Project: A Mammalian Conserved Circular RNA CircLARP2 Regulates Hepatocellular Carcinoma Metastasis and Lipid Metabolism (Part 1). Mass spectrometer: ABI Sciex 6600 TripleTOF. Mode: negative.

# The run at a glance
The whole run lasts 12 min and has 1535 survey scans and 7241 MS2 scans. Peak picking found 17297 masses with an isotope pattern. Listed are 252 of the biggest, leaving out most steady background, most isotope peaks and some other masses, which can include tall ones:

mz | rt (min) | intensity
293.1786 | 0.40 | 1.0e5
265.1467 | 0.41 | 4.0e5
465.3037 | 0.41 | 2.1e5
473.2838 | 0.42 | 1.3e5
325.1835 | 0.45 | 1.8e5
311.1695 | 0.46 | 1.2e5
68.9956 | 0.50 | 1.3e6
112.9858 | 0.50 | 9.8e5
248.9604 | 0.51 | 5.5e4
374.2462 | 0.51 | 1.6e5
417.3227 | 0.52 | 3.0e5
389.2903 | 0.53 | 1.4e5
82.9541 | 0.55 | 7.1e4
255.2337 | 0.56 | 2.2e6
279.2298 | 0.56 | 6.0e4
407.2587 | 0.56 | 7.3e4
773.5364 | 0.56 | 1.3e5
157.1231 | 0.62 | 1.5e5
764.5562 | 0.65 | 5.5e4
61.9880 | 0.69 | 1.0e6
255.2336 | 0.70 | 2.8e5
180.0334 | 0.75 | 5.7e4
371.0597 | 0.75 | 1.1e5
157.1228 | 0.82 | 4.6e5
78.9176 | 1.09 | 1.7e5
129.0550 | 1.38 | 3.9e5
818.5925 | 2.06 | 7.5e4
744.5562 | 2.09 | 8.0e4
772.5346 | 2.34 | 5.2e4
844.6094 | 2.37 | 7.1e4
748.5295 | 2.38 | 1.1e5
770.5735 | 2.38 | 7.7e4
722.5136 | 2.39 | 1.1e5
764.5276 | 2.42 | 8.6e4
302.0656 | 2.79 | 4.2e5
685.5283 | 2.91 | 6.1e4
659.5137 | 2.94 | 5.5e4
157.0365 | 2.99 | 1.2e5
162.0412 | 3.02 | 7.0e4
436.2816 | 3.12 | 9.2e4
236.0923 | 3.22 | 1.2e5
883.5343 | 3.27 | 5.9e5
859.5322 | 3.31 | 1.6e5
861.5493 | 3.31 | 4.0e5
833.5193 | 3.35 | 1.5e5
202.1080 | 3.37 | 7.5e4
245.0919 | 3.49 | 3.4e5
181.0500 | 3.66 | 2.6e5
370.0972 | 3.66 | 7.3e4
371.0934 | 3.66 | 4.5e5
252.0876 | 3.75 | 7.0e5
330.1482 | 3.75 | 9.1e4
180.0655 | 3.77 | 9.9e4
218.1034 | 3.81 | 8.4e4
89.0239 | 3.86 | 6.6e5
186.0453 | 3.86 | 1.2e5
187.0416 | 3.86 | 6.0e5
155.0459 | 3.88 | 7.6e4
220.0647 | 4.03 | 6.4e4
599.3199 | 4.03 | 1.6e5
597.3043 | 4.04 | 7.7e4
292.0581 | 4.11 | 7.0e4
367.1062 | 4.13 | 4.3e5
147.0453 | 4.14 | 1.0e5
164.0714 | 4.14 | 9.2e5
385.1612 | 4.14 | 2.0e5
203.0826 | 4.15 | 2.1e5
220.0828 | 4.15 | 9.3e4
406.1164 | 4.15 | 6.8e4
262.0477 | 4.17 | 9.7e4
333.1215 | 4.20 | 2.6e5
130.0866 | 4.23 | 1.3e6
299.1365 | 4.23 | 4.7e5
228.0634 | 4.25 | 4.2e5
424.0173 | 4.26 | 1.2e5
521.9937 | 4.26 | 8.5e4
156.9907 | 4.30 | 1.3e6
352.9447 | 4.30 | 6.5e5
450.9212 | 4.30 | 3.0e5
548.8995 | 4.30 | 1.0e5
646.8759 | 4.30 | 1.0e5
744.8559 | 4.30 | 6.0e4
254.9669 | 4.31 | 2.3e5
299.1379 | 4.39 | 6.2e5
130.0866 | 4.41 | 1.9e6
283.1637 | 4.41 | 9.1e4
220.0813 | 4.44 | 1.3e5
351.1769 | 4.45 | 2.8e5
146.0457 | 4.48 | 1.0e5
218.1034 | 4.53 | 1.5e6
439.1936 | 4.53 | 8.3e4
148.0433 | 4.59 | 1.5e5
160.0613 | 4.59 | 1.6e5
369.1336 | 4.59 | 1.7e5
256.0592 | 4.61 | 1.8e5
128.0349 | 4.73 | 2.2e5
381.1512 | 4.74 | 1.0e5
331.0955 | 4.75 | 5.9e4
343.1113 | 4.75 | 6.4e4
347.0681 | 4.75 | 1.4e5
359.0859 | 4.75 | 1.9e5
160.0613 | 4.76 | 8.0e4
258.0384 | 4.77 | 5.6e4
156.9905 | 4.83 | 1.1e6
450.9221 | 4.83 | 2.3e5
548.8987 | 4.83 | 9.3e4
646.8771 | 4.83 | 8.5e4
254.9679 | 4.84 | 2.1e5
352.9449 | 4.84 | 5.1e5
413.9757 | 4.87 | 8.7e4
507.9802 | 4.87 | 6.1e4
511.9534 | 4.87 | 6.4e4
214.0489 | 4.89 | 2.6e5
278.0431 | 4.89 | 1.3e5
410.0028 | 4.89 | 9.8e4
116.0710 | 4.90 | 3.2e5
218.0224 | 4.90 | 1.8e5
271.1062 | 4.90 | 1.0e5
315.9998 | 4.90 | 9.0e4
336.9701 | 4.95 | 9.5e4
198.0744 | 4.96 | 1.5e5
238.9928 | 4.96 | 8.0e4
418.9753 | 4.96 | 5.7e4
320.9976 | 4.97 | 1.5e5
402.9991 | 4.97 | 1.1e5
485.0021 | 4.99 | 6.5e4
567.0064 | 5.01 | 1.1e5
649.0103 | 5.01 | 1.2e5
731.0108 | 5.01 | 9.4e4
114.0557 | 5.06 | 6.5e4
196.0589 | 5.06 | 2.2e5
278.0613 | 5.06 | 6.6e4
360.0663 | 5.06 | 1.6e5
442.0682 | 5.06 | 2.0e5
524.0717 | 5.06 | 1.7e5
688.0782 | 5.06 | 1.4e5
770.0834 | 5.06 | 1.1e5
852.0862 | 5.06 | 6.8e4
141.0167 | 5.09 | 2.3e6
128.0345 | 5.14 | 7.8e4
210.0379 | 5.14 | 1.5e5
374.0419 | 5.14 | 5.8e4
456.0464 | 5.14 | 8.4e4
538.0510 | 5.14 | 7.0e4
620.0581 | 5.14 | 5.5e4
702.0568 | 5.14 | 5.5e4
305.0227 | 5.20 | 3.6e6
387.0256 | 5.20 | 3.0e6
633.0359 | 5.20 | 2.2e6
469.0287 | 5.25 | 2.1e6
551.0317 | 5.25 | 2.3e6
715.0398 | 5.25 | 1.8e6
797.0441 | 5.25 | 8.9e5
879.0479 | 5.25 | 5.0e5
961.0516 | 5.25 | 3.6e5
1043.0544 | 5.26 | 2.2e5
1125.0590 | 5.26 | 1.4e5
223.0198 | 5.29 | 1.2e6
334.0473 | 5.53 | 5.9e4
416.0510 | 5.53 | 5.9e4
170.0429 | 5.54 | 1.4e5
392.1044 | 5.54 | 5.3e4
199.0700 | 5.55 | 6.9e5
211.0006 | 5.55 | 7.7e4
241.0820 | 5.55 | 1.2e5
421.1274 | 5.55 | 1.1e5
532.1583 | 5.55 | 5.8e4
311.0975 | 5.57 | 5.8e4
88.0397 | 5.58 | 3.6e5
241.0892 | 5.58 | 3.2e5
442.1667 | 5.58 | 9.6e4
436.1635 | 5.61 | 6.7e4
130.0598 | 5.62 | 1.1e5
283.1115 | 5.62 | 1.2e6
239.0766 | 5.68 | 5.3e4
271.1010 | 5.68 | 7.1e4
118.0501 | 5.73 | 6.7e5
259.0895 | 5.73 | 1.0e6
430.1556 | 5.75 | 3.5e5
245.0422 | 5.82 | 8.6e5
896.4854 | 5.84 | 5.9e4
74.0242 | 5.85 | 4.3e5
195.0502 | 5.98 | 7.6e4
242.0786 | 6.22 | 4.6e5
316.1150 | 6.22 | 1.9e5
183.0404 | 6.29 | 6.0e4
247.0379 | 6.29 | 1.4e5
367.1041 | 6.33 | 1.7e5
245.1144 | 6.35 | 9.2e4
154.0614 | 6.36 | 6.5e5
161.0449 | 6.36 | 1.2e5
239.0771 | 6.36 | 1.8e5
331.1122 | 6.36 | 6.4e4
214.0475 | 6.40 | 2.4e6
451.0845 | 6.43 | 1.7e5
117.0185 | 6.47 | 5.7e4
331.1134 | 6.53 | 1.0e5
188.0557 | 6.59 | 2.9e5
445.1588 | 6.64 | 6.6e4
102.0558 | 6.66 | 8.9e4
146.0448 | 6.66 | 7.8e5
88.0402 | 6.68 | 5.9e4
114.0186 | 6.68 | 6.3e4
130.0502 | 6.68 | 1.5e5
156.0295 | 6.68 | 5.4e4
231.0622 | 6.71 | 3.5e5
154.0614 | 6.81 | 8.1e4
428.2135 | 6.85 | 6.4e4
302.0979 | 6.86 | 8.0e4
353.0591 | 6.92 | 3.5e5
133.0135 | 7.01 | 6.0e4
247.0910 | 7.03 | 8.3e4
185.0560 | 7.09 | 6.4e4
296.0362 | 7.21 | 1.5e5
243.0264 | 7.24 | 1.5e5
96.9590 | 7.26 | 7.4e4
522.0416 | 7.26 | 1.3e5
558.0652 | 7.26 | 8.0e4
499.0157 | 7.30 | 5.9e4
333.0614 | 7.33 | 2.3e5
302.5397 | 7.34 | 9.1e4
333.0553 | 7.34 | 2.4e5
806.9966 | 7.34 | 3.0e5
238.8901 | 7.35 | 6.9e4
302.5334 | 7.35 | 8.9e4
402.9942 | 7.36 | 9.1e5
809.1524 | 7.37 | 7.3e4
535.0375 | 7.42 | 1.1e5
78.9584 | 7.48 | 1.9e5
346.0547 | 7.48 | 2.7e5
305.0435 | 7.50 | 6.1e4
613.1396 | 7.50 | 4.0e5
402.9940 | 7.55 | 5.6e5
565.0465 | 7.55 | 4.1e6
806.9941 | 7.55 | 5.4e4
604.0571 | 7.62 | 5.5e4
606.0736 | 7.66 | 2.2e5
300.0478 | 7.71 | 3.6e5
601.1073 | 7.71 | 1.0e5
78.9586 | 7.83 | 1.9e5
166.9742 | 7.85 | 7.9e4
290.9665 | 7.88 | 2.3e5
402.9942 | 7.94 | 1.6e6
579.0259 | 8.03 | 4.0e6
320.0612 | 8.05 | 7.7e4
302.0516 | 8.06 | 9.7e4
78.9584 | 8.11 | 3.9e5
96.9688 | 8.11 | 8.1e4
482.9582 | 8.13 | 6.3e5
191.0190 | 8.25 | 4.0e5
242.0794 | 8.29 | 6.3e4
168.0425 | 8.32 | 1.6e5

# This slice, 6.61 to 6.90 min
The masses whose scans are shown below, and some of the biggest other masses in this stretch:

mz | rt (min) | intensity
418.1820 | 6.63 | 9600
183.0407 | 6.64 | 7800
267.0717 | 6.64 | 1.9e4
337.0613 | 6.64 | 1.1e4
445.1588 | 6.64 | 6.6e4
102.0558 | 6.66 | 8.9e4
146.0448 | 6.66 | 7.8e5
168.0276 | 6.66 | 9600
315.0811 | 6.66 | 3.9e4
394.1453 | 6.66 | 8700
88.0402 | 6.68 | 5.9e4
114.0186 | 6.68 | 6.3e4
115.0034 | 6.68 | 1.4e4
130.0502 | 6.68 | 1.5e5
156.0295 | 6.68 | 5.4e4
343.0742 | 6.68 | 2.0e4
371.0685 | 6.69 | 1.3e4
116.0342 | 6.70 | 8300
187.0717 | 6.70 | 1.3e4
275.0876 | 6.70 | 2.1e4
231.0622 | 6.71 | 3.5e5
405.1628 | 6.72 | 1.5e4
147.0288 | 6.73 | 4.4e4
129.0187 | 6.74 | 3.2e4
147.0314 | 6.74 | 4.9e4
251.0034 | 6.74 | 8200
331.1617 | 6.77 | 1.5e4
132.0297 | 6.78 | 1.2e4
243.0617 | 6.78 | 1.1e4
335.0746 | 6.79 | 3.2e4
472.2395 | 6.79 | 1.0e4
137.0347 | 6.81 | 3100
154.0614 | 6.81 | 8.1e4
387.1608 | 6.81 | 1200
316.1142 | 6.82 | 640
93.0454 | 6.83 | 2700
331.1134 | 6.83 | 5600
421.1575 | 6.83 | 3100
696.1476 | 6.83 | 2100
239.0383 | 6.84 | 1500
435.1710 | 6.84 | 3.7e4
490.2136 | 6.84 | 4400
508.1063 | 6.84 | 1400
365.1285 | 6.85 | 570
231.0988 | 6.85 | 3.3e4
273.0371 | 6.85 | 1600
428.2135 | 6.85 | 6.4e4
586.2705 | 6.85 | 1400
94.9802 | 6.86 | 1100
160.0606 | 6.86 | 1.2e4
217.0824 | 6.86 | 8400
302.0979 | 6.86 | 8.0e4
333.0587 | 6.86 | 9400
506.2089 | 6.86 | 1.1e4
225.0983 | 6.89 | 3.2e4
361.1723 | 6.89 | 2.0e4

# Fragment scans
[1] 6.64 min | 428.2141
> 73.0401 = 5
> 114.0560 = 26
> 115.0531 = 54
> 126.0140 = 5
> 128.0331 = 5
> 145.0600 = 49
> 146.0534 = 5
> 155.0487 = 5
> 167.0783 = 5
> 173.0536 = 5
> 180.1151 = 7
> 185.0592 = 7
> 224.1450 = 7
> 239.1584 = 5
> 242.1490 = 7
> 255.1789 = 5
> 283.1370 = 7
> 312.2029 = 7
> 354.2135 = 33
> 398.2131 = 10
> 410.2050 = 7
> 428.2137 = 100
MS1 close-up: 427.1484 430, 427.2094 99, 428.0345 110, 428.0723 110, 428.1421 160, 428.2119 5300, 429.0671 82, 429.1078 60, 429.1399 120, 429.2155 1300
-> Ion C18H30N5O7-, likely [M-H]- of C18H31N5O7; structure open.
Peak formulas, by exact mass: m/z 428.2137 C18H30N5O7- (precursor) | m/z 410.2050 C18H28N5O6- (H2O lost) | m/z 354.2135 C16H28N5O4- (C2H2O3 lost) | m/z 242.1490 C11H20N3O3- | m/z 224.1450 C16H18N- | m/z 114.0560 C5H8NO2- | m/z 73.0401 C2H5N2O-

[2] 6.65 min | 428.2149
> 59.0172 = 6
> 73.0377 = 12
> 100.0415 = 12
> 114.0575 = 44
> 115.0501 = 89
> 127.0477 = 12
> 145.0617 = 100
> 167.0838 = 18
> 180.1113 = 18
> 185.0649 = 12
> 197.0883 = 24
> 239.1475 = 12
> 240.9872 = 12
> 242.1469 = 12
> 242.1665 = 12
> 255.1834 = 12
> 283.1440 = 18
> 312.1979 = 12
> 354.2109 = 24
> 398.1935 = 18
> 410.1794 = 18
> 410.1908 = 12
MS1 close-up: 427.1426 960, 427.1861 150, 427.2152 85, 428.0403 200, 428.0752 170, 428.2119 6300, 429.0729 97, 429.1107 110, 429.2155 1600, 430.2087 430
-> Small ions: 115.0501 C4H7N2O2-, 100.0415 C4H6NO2-. No confident formula. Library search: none.

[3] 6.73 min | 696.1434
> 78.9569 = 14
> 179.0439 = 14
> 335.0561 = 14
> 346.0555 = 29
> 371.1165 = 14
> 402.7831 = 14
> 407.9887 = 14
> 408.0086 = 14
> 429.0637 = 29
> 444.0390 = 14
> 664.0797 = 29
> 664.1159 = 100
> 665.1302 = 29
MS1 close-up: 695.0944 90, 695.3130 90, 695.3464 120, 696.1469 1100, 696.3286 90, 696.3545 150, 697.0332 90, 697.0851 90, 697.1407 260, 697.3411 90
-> Precursor loses CH4O to 664.1159. Tentative formulas, best first: C29H30NO19-, score 0.34. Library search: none.

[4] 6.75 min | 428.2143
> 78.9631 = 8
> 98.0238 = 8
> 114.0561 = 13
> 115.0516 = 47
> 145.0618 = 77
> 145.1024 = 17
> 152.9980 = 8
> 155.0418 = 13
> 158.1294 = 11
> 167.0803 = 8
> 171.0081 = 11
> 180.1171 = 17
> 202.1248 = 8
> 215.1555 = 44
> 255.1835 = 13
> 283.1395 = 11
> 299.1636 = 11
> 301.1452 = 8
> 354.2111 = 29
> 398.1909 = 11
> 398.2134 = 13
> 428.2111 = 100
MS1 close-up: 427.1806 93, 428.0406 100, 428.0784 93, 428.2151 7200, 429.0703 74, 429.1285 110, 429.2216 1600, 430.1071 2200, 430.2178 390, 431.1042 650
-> Ion C18H30N5O7-, likely [M-H]- of C18H31N5O7; structure open. This scan alone may not settle the call.
Peak formulas, by exact mass: m/z 428.2111 C18H30N5O7- (precursor) | m/z 283.1395 C12H19N4O4- | m/z 215.1555 C14H19N2- | m/z 202.1248 C13H16NO- | m/z 158.1294 C7H16N3O- | m/z 145.1024 C11H13- | m/z 145.0618 C5H9N2O3- | m/z 115.0516 C4H7N2O2- | m/z 114.0561 C5H8NO2- | m/z 98.0238 C4H4NO2-

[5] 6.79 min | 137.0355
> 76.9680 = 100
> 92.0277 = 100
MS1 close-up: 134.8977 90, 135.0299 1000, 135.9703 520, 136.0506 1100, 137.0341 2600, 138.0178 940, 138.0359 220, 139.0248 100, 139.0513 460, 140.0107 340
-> The ion is C6H5N2O2-. This scan alone may not settle the call.

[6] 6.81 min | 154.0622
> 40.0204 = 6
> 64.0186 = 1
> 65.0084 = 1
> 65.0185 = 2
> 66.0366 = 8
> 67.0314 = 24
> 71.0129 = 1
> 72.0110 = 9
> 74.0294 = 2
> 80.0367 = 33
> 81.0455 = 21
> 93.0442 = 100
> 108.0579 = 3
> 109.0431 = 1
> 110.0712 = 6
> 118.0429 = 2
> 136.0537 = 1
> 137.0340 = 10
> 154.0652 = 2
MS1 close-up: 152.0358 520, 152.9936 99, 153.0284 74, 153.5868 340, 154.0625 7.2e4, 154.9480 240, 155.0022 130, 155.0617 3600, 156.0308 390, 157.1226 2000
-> Best ion formula, uncertain: C6H8N3O2-. This spectrum alone may not be enough to confirm it. Some main peaks are unassigned, so the spectrum may be mixed.

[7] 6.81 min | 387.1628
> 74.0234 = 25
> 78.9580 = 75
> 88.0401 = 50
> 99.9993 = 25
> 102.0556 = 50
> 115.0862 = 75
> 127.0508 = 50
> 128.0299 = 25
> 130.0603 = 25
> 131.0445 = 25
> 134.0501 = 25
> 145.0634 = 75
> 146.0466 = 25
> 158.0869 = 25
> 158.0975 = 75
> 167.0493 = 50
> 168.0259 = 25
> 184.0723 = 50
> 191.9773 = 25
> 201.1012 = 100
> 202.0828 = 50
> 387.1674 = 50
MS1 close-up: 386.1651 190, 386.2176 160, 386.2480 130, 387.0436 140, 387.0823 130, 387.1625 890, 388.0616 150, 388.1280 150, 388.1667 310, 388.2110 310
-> Small ions: 158.0975 C11H12N-, 115.0862 C5H11N2O-, 102.0556 C4H8NO2-, 88.0401 C3H6NO2-, 74.0234 C2H4NO2-. Possible markers: 74.0234 (glycinate). No confident formula. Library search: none.

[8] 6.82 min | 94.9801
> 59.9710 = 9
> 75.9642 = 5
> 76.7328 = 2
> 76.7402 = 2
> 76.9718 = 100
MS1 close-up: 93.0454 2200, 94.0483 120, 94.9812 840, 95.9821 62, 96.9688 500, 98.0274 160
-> The ion is CH3O3S-. This scan alone may not settle the call.

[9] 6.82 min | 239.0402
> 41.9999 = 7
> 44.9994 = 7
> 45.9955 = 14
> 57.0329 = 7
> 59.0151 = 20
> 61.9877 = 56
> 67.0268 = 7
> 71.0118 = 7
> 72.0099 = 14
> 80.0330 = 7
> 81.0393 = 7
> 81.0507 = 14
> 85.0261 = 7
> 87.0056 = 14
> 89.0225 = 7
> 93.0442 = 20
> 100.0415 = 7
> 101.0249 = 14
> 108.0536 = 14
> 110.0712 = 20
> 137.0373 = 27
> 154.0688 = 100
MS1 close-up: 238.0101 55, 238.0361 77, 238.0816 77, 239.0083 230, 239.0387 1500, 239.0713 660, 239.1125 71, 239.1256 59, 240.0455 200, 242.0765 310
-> Small ions: 101.0249 C4H5O3-, 72.0099 C2H2NO2-, 59.0151 C2H3O2-. No confident formula. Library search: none.

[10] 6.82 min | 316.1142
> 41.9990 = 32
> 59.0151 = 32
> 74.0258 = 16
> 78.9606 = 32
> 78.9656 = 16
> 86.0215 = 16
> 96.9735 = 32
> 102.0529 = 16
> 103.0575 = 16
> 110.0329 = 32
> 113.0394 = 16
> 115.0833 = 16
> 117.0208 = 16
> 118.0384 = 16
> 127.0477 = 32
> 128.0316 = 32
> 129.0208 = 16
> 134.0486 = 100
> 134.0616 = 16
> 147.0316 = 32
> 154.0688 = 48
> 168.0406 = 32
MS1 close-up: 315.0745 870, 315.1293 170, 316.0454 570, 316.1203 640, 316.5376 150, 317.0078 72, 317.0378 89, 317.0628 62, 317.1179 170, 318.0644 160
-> Small ions: 113.0394 C9H5-, 74.0258 C2H4NO2-, 59.0151 C2H3O2-. Possible markers: 74.0258 (glycinate). No confident formula. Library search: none.

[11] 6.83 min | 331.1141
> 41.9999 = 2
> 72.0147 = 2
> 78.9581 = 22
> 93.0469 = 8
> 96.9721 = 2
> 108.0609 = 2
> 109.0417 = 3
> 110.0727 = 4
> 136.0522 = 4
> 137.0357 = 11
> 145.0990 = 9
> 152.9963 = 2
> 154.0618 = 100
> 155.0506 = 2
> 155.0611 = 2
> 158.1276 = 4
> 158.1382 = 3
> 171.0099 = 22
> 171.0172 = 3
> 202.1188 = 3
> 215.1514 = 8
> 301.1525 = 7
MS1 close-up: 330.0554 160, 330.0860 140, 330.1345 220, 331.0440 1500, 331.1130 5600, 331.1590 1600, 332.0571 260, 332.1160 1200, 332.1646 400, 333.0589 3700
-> No confident formula. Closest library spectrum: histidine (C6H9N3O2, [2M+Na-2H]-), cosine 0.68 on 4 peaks; too weak to name it.

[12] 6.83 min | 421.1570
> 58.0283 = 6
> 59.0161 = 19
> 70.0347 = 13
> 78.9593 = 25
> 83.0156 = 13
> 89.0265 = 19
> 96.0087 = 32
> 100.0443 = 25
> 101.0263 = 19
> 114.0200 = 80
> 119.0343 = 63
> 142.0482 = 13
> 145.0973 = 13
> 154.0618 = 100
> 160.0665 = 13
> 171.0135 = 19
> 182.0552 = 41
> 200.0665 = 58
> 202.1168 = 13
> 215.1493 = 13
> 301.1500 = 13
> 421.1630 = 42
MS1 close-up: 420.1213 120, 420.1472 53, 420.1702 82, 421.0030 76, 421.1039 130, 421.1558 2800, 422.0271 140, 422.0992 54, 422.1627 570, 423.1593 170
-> Ion C15H25N4O10-, likely [M-H]- of C15H26N4O10; structure open. This scan alone may not settle the call.
Peak formulas, by exact mass: m/z 215.1493 C9H19N4O2- | m/z 200.0665 C7H10N3O4- | m/z 154.0618 C6H8N3O2- | m/z 145.0973 C6H13N2O2- | m/z 119.0343 C4H7O4- | m/z 114.0200 C4H4NO3- | m/z 96.0087 C4H2NO2-

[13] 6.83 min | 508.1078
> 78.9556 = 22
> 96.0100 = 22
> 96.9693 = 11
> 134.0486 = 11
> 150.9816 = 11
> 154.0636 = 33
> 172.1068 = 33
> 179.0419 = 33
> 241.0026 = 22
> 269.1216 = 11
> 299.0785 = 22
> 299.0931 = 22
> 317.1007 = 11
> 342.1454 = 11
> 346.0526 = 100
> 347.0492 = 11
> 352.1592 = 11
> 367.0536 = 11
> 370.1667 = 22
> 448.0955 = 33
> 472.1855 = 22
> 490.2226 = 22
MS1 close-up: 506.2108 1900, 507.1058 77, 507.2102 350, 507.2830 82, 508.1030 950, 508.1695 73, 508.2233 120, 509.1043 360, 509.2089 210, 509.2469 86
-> Precursor loses C6H10O5 to 346.0526. Small ions: 96.0100 C4H2NO2-. No confident formula. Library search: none.

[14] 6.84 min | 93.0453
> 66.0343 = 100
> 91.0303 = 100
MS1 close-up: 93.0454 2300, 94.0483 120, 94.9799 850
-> Best ion formula, uncertain: C5H5N2-. Possibly formed in the source.
Peak formulas, by exact mass: m/z 66.0343 C4H4N- (HCN lost)

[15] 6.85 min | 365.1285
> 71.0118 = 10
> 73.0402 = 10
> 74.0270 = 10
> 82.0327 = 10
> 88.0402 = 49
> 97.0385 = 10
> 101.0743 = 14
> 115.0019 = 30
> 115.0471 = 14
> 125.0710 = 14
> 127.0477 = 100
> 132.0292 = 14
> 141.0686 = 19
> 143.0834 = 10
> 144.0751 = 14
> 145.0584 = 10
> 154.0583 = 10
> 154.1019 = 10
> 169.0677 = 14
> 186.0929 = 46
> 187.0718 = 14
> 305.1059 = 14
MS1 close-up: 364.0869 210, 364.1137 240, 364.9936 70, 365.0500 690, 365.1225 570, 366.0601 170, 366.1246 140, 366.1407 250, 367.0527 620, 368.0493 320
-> Precursor loses C2H4O2 to 305.1059. Small ions: 88.0402 C3H6NO2-, 73.0402 C2H5N2O-. No confident formula. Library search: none.

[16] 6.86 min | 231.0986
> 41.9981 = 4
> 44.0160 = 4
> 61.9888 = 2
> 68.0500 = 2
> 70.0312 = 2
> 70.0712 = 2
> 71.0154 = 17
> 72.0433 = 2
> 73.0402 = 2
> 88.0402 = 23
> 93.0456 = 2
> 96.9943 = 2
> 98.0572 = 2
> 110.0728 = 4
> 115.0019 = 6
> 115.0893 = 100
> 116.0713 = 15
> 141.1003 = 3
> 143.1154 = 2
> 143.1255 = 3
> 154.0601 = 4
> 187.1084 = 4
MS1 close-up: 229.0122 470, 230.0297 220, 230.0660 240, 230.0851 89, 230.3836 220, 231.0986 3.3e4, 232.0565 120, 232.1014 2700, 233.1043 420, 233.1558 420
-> The ion is C9H15N2O5-. This scan alone may not settle the call. Some main peaks are unassigned, so the spectrum may be mixed.

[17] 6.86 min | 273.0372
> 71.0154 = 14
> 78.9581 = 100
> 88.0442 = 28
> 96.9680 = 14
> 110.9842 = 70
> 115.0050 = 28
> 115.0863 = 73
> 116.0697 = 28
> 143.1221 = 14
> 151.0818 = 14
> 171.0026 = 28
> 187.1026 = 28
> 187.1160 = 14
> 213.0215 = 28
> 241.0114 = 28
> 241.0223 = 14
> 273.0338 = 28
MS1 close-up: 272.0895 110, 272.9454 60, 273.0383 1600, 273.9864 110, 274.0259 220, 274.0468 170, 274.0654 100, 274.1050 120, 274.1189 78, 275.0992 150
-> Ion C7H14O9P-, likely [M-H]- of C7H15O9P; structure open.

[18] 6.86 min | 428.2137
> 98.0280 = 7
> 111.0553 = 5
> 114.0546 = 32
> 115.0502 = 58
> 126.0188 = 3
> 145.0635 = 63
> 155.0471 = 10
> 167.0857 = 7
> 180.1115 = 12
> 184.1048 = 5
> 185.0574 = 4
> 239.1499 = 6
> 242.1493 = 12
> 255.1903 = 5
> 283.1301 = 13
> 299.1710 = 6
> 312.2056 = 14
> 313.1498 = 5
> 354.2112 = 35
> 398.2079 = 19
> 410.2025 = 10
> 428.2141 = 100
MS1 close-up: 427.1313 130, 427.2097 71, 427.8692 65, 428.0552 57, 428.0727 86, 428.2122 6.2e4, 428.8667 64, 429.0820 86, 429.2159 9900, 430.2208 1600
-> Ion C18H30N5O7-, likely [M-H]- of C18H31N5O7; structure open. This scan alone may not settle the call.
Peak formulas, by exact mass: m/z 428.2141 C18H30N5O7- (precursor) | m/z 410.2025 C18H28N5O6- (H2O lost) | m/z 313.1498 C13H21N4O5- | m/z 299.1710 C13H23N4O4- | m/z 283.1301 C13H19N2O5- | m/z 242.1493 C11H20N3O3- | m/z 185.0574 C7H9N2O4- | m/z 167.0857 C13H11- | m/z 155.0471 C6H7N2O3- | m/z 126.0188 C5H4NO3- | m/z 115.0502 C4H7N2O2- | m/z 111.0553 C5H7N2O-

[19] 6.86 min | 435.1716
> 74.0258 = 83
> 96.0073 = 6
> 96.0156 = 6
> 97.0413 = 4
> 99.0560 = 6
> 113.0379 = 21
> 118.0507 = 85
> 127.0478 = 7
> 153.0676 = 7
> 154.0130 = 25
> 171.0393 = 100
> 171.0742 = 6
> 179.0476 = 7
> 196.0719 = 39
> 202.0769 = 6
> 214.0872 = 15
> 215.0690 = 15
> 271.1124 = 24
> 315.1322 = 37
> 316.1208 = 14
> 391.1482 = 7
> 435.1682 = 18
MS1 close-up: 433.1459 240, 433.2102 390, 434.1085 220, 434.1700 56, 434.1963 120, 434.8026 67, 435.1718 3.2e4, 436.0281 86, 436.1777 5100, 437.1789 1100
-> Ion C16H27N4O10-, likely [M-H]- of C16H28N4O10; structure open.
Structure candidates for C16H28N4O10 [M-H]-, most likely first: CC(=O)NC1C(NC(=O)CC(N)C(=O)NC(C(=O)O)C(C)O)OC(CO)C(O)C1O (in silico) (11%) | something else (89%)
Peak formulas, by exact mass: m/z 435.1682 C16H27N4O10- (precursor) | m/z 391.1482 C14H23N4O9- (C2H4O lost) | m/z 271.1124 C8H19N2O8- | m/z 214.0872 C13H12NO2- | m/z 196.0719 C8H10N3O3- | m/z 153.0676 C7H9N2O2- | m/z 118.0507 C4H8NO3- | m/z 99.0560 C4H7N2O- | m/z 97.0413 C4H5N2O- | m/z 74.0258 C2H4NO2-

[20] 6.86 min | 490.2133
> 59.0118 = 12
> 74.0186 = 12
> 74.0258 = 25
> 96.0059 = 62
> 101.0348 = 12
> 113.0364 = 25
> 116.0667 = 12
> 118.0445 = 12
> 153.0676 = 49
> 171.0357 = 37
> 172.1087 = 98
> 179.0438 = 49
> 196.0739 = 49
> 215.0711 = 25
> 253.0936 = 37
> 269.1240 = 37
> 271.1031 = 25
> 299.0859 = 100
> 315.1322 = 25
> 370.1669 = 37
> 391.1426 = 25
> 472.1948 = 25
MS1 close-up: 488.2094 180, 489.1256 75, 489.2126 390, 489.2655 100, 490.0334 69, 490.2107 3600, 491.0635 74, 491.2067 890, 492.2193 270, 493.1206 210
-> Small ions: 101.0348 C3H5N2O2-, 74.0258 C2H4NO2-. Possible markers: 74.0258 (glycinate). No confident formula. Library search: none.

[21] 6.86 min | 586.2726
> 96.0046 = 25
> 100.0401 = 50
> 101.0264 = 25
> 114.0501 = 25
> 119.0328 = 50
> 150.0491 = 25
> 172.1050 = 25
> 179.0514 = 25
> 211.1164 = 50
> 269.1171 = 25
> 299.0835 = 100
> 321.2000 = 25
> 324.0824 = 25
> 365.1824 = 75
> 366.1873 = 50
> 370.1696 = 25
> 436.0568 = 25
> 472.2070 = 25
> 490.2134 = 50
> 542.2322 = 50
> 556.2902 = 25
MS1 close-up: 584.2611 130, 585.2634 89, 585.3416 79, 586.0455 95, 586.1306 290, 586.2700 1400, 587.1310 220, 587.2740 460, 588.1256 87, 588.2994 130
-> Small ions: 100.0401 C4H6NO2-. Tentative formulas, best first: C32H39F3N3O2S-, score 0.39. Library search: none.

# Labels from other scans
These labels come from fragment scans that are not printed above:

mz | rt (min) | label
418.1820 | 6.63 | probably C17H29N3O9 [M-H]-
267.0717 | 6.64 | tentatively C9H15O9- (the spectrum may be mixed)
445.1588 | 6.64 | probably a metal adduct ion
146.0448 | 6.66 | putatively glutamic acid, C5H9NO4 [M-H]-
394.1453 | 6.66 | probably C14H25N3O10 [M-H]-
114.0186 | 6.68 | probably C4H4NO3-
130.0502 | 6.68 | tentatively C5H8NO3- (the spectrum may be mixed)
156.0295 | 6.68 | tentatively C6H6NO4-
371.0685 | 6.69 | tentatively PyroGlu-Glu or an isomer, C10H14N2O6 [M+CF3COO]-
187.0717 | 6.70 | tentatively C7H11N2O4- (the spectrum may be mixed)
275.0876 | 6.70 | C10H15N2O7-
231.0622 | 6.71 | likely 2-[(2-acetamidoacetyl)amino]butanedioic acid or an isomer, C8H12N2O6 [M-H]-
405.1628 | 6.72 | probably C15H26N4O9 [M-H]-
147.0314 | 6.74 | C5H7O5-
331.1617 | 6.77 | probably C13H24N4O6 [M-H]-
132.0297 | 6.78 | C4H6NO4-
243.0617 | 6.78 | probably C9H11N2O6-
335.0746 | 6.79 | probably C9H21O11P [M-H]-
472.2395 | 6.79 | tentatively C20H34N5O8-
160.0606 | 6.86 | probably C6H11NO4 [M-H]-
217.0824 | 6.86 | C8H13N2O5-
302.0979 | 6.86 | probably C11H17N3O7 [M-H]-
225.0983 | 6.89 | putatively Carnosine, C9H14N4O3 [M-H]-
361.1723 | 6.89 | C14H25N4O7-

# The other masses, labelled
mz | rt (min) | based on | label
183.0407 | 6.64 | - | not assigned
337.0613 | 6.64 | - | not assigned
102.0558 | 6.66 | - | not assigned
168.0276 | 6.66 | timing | probably [M+Na-2H]- of the molecule that gives 146.0448 (putatively glutamic acid)
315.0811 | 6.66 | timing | probably [2M+Na-2H]- of the molecule that gives 146.0448 (putatively glutamic acid)
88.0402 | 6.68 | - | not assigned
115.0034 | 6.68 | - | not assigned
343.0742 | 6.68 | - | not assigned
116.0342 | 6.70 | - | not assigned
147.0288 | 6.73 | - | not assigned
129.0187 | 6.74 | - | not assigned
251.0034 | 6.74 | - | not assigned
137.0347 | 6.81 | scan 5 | probably C6H5N2O2-
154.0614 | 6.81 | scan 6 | tentatively C6H8N3O2- (the spectrum may be mixed)
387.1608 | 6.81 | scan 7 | not assigned
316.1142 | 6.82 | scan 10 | not assigned
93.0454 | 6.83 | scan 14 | tentatively C5H5N2-
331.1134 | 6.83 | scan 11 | not assigned
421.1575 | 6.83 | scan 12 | probably C15H26N4O10 [M-H]-
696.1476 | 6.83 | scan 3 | not assigned
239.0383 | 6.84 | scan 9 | not assigned
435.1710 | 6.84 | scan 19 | probably C16H28N4O10 [M-H]-
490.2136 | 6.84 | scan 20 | not assigned
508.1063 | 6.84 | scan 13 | not assigned
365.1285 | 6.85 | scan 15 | not assigned
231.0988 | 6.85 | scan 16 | probably C9H15N2O5- (the spectrum may be mixed)
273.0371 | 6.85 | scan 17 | probably C7H15O9P [M-H]-
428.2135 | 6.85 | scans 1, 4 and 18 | probably C18H31N5O7 [M-H]-
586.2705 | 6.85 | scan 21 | not assigned
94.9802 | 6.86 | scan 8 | probably CH3O3S-
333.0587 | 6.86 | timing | probably [M+CH3COO]- of the molecule that gives 273.0371 (C7H15O9P)
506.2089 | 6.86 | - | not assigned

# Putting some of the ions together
- At 6.66 min, 3 masses probably come from one molecule, putatively glutamic acid (C5H9NO4): 146.0448 [M-H]-, 168.0276 [M+Na-2H]- and 315.0811 [2M+Na-2H]-.
- At 6.85 min, 2 masses probably come from one molecule, C7H15O9P: 273.0371 [M-H]- and 333.0587 [M+CH3COO]-.